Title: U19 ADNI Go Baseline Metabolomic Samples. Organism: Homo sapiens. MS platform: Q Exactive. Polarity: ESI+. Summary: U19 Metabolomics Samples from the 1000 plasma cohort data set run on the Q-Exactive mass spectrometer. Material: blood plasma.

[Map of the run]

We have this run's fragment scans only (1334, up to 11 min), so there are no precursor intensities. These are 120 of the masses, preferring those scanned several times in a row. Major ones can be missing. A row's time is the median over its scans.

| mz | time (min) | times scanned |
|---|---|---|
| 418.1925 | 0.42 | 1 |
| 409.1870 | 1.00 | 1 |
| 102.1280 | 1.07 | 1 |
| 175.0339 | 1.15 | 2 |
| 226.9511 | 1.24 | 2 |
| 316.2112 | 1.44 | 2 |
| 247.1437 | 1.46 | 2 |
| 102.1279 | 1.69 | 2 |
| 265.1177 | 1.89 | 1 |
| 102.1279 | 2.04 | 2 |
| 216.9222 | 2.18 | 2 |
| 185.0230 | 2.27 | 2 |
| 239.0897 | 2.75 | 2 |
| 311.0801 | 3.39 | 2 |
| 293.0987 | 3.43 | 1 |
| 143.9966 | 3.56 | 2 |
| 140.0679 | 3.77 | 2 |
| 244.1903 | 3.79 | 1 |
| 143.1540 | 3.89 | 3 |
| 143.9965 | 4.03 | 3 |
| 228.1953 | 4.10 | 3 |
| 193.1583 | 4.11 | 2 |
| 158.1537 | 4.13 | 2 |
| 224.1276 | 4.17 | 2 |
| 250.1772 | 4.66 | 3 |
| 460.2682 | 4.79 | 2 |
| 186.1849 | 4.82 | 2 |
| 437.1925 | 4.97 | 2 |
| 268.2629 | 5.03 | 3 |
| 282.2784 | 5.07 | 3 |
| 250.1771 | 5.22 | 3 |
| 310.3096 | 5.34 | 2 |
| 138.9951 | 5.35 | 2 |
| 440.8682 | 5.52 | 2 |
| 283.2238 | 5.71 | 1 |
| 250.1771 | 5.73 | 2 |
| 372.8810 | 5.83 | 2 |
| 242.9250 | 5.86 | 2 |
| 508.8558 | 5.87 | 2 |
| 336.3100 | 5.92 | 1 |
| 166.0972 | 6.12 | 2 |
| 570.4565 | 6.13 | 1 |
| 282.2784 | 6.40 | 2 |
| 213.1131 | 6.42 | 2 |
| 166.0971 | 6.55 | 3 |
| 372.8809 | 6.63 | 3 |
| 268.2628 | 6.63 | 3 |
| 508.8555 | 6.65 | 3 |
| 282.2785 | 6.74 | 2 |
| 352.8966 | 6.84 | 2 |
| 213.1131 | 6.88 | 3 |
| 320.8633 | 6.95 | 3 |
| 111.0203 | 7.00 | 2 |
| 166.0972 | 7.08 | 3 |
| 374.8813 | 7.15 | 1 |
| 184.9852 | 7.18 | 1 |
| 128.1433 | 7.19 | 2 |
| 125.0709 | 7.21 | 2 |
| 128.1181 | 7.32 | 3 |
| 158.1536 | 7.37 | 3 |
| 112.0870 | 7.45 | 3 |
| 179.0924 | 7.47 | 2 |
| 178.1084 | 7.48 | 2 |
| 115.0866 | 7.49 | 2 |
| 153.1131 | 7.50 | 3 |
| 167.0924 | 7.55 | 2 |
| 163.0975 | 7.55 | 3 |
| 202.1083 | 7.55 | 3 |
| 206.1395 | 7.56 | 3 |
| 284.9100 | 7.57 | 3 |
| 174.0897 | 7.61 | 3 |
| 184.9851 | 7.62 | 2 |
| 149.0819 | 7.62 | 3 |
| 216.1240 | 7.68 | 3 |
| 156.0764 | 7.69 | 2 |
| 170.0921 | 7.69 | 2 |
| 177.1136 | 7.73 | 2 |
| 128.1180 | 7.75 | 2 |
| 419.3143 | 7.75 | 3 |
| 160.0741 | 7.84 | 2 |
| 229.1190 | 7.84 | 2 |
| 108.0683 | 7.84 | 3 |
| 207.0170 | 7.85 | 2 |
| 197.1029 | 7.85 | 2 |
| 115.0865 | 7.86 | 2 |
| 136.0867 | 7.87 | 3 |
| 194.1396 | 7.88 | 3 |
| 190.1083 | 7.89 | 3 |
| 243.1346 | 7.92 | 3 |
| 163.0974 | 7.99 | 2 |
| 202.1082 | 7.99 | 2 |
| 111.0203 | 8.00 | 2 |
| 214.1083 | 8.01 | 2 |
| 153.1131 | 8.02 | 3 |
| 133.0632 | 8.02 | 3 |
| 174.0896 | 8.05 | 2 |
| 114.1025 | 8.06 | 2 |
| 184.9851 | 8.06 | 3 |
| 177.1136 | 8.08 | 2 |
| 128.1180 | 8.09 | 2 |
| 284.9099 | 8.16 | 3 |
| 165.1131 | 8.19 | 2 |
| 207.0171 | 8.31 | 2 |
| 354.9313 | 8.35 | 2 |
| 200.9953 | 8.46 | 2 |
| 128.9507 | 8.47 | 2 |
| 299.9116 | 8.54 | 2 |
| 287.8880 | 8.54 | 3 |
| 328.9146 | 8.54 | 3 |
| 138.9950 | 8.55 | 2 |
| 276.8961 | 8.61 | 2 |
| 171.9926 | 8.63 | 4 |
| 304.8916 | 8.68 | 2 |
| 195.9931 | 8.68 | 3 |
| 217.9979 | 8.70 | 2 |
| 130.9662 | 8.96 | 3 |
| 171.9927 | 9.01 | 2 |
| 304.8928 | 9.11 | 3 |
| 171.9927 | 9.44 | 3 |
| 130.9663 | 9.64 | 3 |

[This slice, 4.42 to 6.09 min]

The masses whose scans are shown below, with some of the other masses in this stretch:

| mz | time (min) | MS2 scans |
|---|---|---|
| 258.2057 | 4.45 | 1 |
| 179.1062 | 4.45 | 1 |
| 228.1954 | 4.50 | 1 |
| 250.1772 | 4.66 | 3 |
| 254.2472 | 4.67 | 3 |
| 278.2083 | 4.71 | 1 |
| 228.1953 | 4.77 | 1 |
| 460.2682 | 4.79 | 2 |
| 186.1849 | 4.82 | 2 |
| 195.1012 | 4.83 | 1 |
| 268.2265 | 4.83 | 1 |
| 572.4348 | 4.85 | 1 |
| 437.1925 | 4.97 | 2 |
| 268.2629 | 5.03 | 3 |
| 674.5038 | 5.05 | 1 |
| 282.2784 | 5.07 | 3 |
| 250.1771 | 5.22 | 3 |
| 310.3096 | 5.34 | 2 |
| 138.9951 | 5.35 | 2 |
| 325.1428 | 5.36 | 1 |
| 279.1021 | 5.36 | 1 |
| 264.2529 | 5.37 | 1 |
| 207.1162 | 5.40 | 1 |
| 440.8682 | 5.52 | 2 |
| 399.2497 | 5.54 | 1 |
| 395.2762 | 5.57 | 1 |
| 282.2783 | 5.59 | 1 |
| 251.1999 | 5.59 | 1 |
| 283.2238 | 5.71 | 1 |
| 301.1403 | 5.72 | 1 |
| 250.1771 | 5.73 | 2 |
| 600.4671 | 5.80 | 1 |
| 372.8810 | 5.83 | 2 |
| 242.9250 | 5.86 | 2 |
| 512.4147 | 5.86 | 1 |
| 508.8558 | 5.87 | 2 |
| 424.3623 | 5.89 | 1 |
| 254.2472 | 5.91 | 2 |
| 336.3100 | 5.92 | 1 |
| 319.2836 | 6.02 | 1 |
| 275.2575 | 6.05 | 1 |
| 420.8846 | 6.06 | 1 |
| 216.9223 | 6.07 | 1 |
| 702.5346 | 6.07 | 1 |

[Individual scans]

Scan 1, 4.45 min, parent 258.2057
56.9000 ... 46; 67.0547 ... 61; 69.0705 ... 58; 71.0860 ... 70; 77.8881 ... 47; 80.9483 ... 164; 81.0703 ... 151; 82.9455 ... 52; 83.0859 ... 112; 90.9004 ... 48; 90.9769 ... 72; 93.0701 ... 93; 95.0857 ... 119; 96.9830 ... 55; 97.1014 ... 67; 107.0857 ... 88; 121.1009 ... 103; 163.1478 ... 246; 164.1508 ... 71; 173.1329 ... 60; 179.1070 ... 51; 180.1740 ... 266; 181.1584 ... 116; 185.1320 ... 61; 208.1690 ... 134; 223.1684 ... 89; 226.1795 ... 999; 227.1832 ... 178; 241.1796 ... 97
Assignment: Likely formula C14H27NO3 ([M+H]+, ion C14H28NO3+).
Structure candidates for C14H27NO3 [M+H]+, most likely first: COC(=O)CCCCCCCCCCCC(N)=O (in silico) (9%); 14-amino-14-oxotetradecanoic acid, NC(=O)CCCCCCCCCCCCC(=O)O (in silico) (3%); none of these (88%)
Peaks: 241.1796 C14H25O3+ (loss of NH3); 226.1795 C13H24NO2+ (loss of CH4O); 223.1684 C14H23O2+ (loss of H2O + NH3); 208.1690 C13H22NO+; 181.1584 C12H21O+ (loss of C2H7NO2); 180.1740 C12H22N+ (loss of C2H6O3); 173.1329 C13H17+; 163.1478 C12H19+; 121.1009 C9H13+; 107.0857 C8H11+; 97.1014 C7H13+ (loss of C7H15NO3); 95.0857 C7H11+ (loss of C7H17NO3); 93.0701 C7H9+; 83.0859 C6H11+ (loss of C8H17NO3); 81.0703 C6H9+ (loss of C8H19NO3); 71.0860 C5H11+ (loss of C9H17NO3); 69.0705 C5H9+ (loss of C9H19NO3); 67.0547 C5H7+ (loss of C9H21NO3)

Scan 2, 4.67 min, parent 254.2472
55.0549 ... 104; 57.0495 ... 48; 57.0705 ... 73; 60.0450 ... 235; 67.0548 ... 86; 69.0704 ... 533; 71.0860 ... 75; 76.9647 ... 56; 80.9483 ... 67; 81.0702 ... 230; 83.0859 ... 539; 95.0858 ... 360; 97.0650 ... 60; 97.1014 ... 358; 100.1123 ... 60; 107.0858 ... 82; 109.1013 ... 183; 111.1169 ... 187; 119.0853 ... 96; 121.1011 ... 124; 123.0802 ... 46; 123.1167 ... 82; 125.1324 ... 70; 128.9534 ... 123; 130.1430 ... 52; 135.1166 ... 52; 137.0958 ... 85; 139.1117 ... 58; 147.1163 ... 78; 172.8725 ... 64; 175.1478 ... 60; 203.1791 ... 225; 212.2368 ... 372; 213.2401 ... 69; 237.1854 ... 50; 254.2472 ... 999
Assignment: Composition C16H32NO+; not identified further.
Structure candidates, most likely first: N-[(Z)-tetradec-9-enyl]acetamide, CCCCC=CCCCCCCCCNC(C)=O as [M+H]+ (12%); N-(3-hydroxytetradecan-2-yl)acetamide, CCCCCCCCCCCC(O)C(C)NC(C)=O as [M+H-H2O]+ (7%); none of these (81%)
Peaks: 254.2472 C16H32NO+ precursor; 212.2368 C14H30N+ (loss of C2H2O); 139.1117 C9H15O+ (loss of C7H17N); 137.0958 C9H13O+; 135.1166 C10H15+; 125.1324 C9H17+ (loss of C7H15NO); 123.1167 C9H15+ (loss of C7H17NO); 123.0802 C8H11O+; 121.1011 C9H13+; 119.0853 C9H11+; 111.1169 C8H15+ (loss of C8H17NO); 109.1013 C8H13+ (loss of C8H19NO); 107.0858 C8H11+; 100.1123 C6H14N+ (loss of C10H18O); 97.1014 C7H13+ (loss of C9H19NO); 97.0650 C6H9O+ (loss of C10H23N); 95.0858 C7H11+ (loss of C9H21NO); 83.0859 C6H11+ (loss of C10H21NO); 81.0702 C6H9+ (loss of C10H23NO); 71.0860 C5H11+ (loss of C11H21NO); 69.0704 C5H9+ (loss of C11H23NO); 67.0548 C5H7+ (loss of C11H25NO); 60.0450 C2H6NO+ (loss of C14H26); 57.0705 C4H9+ (loss of C12H23NO); 55.0549 C4H7+ (loss of C12H25NO)

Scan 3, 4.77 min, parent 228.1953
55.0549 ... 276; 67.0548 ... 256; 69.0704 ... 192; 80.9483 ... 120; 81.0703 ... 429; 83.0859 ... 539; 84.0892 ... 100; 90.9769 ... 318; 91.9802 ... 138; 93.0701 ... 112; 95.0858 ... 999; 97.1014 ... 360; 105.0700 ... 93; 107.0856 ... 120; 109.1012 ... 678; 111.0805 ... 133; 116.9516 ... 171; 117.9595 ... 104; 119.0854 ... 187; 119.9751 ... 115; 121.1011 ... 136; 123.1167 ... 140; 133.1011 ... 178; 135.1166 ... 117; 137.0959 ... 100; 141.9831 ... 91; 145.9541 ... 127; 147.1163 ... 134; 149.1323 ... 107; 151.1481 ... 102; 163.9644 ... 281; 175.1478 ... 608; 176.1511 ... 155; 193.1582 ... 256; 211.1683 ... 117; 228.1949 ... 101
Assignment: Composition C13H26NO2+; not identified further.
Peaks: 228.1949 C13H26NO2+ precursor; 211.1683 C13H23O2+ (loss of NH3); 193.1582 C13H21O+ (loss of H2O + NH3); 175.1478 C13H19+ (loss of 2 H2O + NH3); 151.1481 C11H19+ (loss of C2H7NO2); 149.1323 C11H17+; 147.1163 C11H15+; 135.1166 C10H15+; 133.1011 C10H13+; 123.1167 C9H15+ (loss of C4H11NO2); 121.1011 C9H13+; 119.0854 C9H11+; 111.0805 C7H11O+ (loss of C6H15NO); 109.1012 C8H13+ (loss of C5H13NO2); 107.0856 C8H11+; 105.0700 C8H9+; 97.1014 C7H13+ (loss of C6H13NO2); 95.0858 C7H11+ (loss of C6H15NO2); 93.0701 C7H9+; 83.0859 C6H11+ (loss of C7H15NO2); 81.0703 C6H9+ (loss of C7H17NO2); 69.0704 C5H9+ (loss of C8H17NO2); 67.0548 C5H7+ (loss of C8H19NO2); 55.0549 C4H7+ (loss of C9H19NO2)

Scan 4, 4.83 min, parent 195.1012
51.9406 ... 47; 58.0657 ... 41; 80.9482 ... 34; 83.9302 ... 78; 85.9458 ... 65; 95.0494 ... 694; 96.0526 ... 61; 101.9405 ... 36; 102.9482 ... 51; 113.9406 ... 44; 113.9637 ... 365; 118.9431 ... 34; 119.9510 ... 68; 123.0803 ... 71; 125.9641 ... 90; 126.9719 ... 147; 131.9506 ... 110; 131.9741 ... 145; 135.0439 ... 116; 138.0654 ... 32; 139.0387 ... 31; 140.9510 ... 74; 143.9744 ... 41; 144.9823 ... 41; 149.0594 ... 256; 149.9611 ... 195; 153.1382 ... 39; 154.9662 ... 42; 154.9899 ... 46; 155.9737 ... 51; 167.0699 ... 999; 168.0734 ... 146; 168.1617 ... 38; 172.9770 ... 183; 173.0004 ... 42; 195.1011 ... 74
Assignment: Likely formula C11H14O3 ([M+H]+, ion C11H15O3+).
Structure candidates for C11H14O3 [M+H]+, most likely first: Ethyl 4-ethoxybenzoate, CCOC(=O)c1ccc(OCC)cc1 (46%); none of these (54%)
Peaks: 195.1011 C11H15O3+ precursor; 167.0699 C9H11O3+ (loss of C2H4); 149.0594 C9H9O2+ (loss of C2H6O); 135.0439 C8H7O2+ (loss of C3H8O); 123.0803 C8H11O+ (loss of C3H4O2); 95.0494 C6H7O+ (loss of C5H8O2)

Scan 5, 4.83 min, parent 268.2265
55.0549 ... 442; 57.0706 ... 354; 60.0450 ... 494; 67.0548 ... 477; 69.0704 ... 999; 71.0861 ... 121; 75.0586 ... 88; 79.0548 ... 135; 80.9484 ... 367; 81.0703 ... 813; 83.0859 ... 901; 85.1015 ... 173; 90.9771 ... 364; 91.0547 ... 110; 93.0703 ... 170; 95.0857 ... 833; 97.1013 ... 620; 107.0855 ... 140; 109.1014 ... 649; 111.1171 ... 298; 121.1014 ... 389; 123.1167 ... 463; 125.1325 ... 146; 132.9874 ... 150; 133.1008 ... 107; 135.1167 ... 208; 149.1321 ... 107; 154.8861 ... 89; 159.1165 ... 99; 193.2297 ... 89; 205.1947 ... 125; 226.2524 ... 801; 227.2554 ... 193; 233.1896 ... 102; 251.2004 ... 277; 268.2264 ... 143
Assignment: Composition C16H30NO2+; not identified further.
Peaks: 268.2264 C16H30NO2+ precursor; 251.2004 C16H27O2+ (loss of NH3); 233.1896 C16H25O+ (loss of H2O + NH3); 205.1947 C15H25+ (loss of CH5NO2); 149.1321 C11H17+ (loss of C5H13NO2); 135.1167 C10H15+ (loss of C6H15NO2); 133.1008 C10H13+; 125.1325 C9H17+ (loss of C7H13NO2); 123.1167 C9H15+ (loss of C7H15NO2); 121.1014 C9H13+ (loss of C7H17NO2); 111.1171 C8H15+ (loss of C8H15NO2); 109.1014 C8H13+ (loss of C8H17NO2); 107.0855 C8H11+ (loss of C8H19NO2); 97.1013 C7H13+ (loss of C9H17NO2); 95.0857 C7H11+ (loss of C9H19NO2); 93.0703 C7H9+ (loss of C9H21NO2); 91.0547 C7H7+; 85.1015 C6H13+ (loss of C10H17NO2); 83.0859 C6H11+ (loss of C10H19NO2); 81.0703 C6H9+ (loss of C10H21NO2); 79.0548 C6H7+ (loss of C10H23NO2); 71.0861 C5H11+ (loss of C11H19NO2); 69.0704 C5H9+ (loss of C11H21NO2); 67.0548 C5H7+; 60.0450 C2H6NO+; 57.0706 C4H9+; 55.0549 C4H7+

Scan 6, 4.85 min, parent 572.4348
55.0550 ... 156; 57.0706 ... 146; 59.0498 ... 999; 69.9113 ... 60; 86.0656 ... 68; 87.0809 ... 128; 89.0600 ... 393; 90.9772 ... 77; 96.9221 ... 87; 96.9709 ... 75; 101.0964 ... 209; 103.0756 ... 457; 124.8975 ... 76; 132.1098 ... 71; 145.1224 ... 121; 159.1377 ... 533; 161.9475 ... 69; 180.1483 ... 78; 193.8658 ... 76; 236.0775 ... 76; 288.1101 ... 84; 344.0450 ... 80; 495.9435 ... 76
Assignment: Likely formula C28H58O10 ([M+NH4]+, ion C28H62NO10+).
Peaks: 159.1377 C9H19O2+; 145.1224 C8H17O2+; 103.0756 C5H11O2+; 101.0964 C6H13O+; 89.0600 C4H9O2+; 87.0809 C5H11O+; 59.0498 C3H7O+; 57.0706 C4H9+; 55.0550 C4H7+

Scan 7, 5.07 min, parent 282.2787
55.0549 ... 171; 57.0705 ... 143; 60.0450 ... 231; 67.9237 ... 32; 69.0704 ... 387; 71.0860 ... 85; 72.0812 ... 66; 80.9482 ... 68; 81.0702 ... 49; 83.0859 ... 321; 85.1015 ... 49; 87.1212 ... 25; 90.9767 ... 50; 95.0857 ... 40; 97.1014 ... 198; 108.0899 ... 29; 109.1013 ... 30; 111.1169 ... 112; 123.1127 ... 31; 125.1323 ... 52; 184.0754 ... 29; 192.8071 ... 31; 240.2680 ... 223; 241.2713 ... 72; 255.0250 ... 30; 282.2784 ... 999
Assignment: Composition C18H36NO+; not identified further.
Structure candidates, most likely first: N-[(E)-hexadec-2-enyl]acetamide, CCCCCCCCCCCCCC=CCNC(C)=O as [M+H]+ (44%); N-[(2S,3R)-3-hydroxyhexadecan-2-yl]acetamide, CCCCCCCCCCCCCC(O)C(C)NC(C)=O as [M+H-H2O]+ (8%); none of these (48%)
Peaks: 282.2784 C18H36NO+ precursor; 240.2680 C16H34N+ (loss of C2H2O); 125.1323 C9H17+ (loss of C9H19NO); 111.1169 C8H15+ (loss of C10H21NO); 109.1013 C8H13+ (loss of C10H23NO); 97.1014 C7H13+ (loss of C11H23NO); 95.0857 C7H11+ (loss of C11H25NO); 85.1015 C6H13+ (loss of C12H23NO); 83.0859 C6H11+ (loss of C12H25NO); 81.0702 C6H9+; 72.0812 C4H10N+; 71.0860 C5H11+; 69.0704 C5H9+; 60.0450 C2H6NO+; 57.0705 C4H9+; 55.0549 C4H7+

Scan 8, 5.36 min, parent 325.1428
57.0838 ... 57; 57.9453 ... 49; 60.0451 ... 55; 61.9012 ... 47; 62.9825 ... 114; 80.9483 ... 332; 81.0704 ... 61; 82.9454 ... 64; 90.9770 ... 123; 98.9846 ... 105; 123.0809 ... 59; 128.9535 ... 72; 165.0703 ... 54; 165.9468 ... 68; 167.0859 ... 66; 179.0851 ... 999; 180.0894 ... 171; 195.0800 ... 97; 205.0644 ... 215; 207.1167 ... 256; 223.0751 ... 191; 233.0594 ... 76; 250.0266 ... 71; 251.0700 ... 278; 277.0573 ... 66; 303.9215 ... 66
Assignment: Likely formula C20H20O4 ([M+H]+, ion C20H21O4+).
Peaks: 251.0700 C16H11O3+ (loss of C4H10O); 223.0751 C15H11O2+ (loss of C5H10O2); 207.1167 C16H15+ (loss of C4H6O4); 205.0644 C15H9O+ (loss of C5H12O3); 195.0800 C14H11O+ (loss of C6H10O3); 179.0851 C14H11+ (loss of C6H10O4); 167.0859 C13H11+ (loss of C7H10O4); 165.0703 C13H9+ (loss of C7H12O4); 123.0809 C8H11O+; 81.0704 C6H9+

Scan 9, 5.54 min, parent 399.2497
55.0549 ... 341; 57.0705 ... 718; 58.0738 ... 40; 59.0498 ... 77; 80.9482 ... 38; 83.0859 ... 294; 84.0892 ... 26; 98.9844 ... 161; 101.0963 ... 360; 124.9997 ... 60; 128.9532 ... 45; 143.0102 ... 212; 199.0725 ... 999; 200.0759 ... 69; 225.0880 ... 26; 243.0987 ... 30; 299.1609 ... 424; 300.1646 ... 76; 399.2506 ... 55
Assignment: Tri(butoxyethyl)phosphate, CCCCOCCOP(=O)(OCCOCCCC)OCCOCCCC; C18H39O7P, [M+H]+. No standard was run.
Structure candidates for C18H39O7P [M+H]+, most likely first: Tri(butoxyethyl)phosphate, CCCCOCCOP(=O)(OCCOCCCC)OCCOCCCC (97%); none of these (3%)
Peaks: 399.2506 C18H40O7P+ precursor; 299.1609 C12H28O6P+ (piece *OP(=O)(OCCOCCCC)OCCOCCCC); 199.0725 C6H16O5P+; 143.0102 C2H8O5P+; 124.9997 C2H6O4P+; 101.0963 C6H13O+ (piece *CCOCCCC); 98.9844 H4O4P+; 83.0859 C6H11+; 59.0498 C3H7O+; 57.0705 C4H9+ (piece *CCCC); 55.0549 C4H7+

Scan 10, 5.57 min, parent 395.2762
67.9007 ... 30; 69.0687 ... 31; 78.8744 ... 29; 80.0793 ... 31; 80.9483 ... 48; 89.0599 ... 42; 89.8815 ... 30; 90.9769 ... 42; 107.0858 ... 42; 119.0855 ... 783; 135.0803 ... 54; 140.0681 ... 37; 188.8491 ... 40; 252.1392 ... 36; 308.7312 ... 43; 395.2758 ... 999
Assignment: Likely formula C21H40O5 ([M+Na]+, ion C21H40NaO5+). This ion alone may not settle the call.
Peaks: 395.2758 C21H40NaO5+ precursor; 135.0803 C9H11O+; 119.0855 C9H11+; 107.0858 C8H11+

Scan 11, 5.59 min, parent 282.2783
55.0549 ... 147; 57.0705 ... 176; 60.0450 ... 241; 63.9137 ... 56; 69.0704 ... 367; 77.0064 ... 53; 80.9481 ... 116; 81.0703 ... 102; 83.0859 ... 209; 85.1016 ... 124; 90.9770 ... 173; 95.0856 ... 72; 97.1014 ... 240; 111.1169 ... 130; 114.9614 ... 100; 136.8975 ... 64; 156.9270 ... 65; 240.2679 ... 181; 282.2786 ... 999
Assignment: Composition C18H36NO+; not identified further.
Structure candidates, most likely first: CCCCCCC=CCCCCCCCCNC(C)=O as [M+H]+ (in silico) (8%); N-[(2S,3R)-3-hydroxyhexadecan-2-yl]acetamide, CCCCCCCCCCCCCC(O)C(C)NC(C)=O as [M+H-H2O]+ (4%); none of these (88%)
Peaks: 282.2786 C18H36NO+ precursor; 240.2679 C16H34N+ (loss of C2H2O); 111.1169 C8H15+ (loss of C10H21NO); 97.1014 C7H13+ (loss of C11H23NO); 95.0856 C7H11+ (loss of C11H25NO); 85.1016 C6H13+ (loss of C12H23NO); 83.0859 C6H11+ (loss of C12H25NO); 81.0703 C6H9+; 69.0704 C5H9+; 60.0450 C2H6NO+; 57.0705 C4H9+; 55.0549 C4H7+

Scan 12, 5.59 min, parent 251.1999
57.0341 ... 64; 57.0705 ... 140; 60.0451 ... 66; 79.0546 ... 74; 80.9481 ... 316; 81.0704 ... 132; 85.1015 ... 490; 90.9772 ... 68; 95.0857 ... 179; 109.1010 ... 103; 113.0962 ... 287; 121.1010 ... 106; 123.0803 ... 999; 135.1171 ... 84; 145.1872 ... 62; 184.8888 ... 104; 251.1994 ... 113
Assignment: Composition C16H27O2+; not identified further.
Peaks: 251.1994 C16H27O2+ precursor; 135.1171 C10H15+ (loss of C6H12O2); 123.0803 C8H11O+ (loss of C8H16O); 121.1010 C9H13+ (loss of C7H14O2); 113.0962 C7H13O+ (loss of C9H14O); 109.1010 C8H13+ (loss of C8H14O2); 95.0857 C7H11+ (loss of C9H16O2); 85.1015 C6H13+ (loss of C10H14O2); 81.0704 C6H9+ (loss of C10H18O2); 79.0546 C6H7+ (loss of C10H20O2); 57.0705 C4H9+ (loss of C12H18O2); 57.0341 C3H5O+ (loss of C13H22O)

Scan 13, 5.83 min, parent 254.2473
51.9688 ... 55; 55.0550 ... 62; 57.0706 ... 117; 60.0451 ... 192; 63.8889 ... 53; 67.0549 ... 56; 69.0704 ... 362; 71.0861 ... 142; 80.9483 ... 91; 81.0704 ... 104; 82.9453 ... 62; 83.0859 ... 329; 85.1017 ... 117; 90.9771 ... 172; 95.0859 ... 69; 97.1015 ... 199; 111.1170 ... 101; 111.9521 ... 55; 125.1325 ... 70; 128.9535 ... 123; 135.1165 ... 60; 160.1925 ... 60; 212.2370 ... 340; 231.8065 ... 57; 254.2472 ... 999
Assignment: Composition C16H32NO+; not identified further.
Structure candidates, most likely first: N-[(Z)-tetradec-9-enyl]acetamide, CCCCC=CCCCCCCCCNC(C)=O as [M+H]+ (12%); N-(3-hydroxytetradecan-2-yl)acetamide, CCCCCCCCCCCC(O)C(C)NC(C)=O as [M+H-H2O]+ (7%); none of these (81%)
Peaks: 254.2472 C16H32NO+ precursor; 212.2370 C14H30N+ (loss of C2H2O); 135.1165 C10H15+; 125.1325 C9H17+ (loss of C7H15NO); 111.1170 C8H15+ (loss of C8H17NO); 97.1015 C7H13+ (loss of C9H19NO); 95.0859 C7H11+ (loss of C9H21NO); 85.1017 C6H13+ (loss of C10H19NO); 83.0859 C6H11+ (loss of C10H21NO); 81.0704 C6H9+ (loss of C10H23NO); 71.0861 C5H11+ (loss of C11H21NO); 69.0704 C5H9+ (loss of C11H23NO); 67.0549 C5H7+ (loss of C11H25NO); 60.0451 C2H6NO+ (loss of C14H26); 57.0706 C4H9+ (loss of C12H23NO); 55.0550 C4H7+ (loss of C12H25NO)

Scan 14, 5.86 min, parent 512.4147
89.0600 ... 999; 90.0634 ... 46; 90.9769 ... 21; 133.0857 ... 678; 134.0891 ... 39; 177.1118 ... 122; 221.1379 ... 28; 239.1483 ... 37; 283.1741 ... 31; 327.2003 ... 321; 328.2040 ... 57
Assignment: Likely formula C26H54O8 ([M+NH4]+, ion C26H58NO8+). Class: Organooxygen compounds.
Peaks: 327.2003 C14H31O8+ (loss of C12H27N); 177.1118 C8H17O4+; 133.0857 C6H13O3+; 89.0600 C4H9O2+

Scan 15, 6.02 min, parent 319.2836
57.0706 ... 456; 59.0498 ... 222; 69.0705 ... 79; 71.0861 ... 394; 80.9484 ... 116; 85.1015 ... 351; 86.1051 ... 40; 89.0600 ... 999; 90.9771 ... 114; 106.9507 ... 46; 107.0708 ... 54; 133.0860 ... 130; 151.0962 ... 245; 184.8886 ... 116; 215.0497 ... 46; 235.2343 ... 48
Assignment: Neutral formula C18H38O4 ([M+H]+); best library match Triethylene Glycol Monododecyl Ether, SMILES C(C)CCCCCCCCCCOCCOCCOCCO. Branching and double-bond position are not determined by this spectrum.
Peaks: 151.0962 C6H15O4+ (loss of C12H24); 85.1015 C6H13+; 71.0861 C5H11+; 69.0705 C5H9+; 59.0498 C3H7O+; 57.0706 C4H9+

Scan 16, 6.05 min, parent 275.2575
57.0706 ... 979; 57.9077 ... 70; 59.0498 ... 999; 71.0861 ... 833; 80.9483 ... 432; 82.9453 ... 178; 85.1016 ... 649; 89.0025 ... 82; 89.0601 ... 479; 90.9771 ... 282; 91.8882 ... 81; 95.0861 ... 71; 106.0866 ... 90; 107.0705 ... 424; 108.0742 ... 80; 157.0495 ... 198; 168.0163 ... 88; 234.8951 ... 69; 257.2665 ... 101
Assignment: Likely formula C16H34O3 ([M+H]+, ion C16H35O3+).
Structure candidates for C16H34O3 [M+H]+, most likely first: 1-(1-decoxypropan-2-yloxy)propan-2-ol, CCCCCCCCCCOCC(C)OCC(C)O (36%); 2-(2-dodecoxyethoxy)ethanol, CCCCCCCCCCCCOCCOCCO (8%); 2-(2-decoxypropoxy)propan-1-ol, CCCCCCCCCCOC(C)COC(C)CO (4%); none of these (52%)
Peaks: 107.0705 C4H11O3+ (loss of C12H24); 95.0861 C7H11+; 85.1016 C6H13+ (loss of C10H22O3); 71.0861 C5H11+; 59.0498 C3H7O+; 57.0706 C4H9+

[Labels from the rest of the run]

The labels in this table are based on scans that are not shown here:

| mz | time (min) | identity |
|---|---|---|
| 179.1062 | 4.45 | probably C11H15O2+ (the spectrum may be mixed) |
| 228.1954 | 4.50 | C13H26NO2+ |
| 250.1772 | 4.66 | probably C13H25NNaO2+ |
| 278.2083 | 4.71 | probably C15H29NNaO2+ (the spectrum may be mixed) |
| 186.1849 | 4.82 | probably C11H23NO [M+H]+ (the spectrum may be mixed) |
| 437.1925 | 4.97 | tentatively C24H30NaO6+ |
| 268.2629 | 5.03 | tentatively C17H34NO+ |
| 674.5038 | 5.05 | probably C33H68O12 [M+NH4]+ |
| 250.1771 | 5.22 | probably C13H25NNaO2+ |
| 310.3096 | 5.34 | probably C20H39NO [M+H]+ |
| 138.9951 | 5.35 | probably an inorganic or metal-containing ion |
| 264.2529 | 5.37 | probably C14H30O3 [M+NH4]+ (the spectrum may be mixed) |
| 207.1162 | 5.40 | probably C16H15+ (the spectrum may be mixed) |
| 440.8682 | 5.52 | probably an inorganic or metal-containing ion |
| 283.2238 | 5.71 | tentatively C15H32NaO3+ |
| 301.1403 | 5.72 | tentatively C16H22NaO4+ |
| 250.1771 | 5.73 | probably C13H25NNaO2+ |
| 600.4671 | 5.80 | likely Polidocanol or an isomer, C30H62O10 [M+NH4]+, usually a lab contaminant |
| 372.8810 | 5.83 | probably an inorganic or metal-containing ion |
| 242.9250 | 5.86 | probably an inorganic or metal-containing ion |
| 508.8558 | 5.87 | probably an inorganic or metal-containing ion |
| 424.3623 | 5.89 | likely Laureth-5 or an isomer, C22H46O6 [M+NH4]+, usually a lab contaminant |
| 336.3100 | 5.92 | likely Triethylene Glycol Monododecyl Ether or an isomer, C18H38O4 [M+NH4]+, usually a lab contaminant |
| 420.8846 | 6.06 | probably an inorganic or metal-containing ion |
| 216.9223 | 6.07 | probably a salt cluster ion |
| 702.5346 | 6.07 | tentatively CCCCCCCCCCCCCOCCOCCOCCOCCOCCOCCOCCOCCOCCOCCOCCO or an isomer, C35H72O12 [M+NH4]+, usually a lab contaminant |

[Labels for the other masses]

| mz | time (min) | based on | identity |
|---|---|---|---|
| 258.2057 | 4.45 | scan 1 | probably C14H27NO3 [M+H]+ |
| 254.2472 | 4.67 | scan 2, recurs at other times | C16H32NO+ (perhaps background, or a peak's tail) |
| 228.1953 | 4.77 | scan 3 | C13H26NO2+ |
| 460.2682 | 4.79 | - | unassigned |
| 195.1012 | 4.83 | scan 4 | probably C11H14O3 [M+H]+ |
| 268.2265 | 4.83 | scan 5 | C16H30NO2+ |
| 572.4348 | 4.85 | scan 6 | probably C28H58O10 [M+NH4]+ |
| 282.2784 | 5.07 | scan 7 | C18H36NO+ |
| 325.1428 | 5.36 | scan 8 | probably C20H20O4 [M+H]+ |
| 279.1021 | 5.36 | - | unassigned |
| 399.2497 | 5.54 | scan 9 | Tri(butoxyethyl)phosphate, C18H39O7P [M+H]+, usually a lab contaminant |
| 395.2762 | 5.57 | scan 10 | probably C21H40O5 [M+Na]+ |
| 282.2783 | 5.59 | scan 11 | C18H36NO+ |
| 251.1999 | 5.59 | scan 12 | C16H27O2+ |
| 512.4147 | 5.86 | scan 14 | probably C26H54O8 [M+NH4]+, in a PEG-type series, so probably a contaminant |
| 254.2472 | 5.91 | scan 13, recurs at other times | C16H32NO+ (perhaps background, or a peak's tail) |
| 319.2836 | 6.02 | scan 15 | putatively Triethylene Glycol Monododecyl Ether or an isomer, C18H38O4 [M+H]+, usually a lab contaminant |
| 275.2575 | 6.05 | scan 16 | probably C16H34O3 [M+H]+ |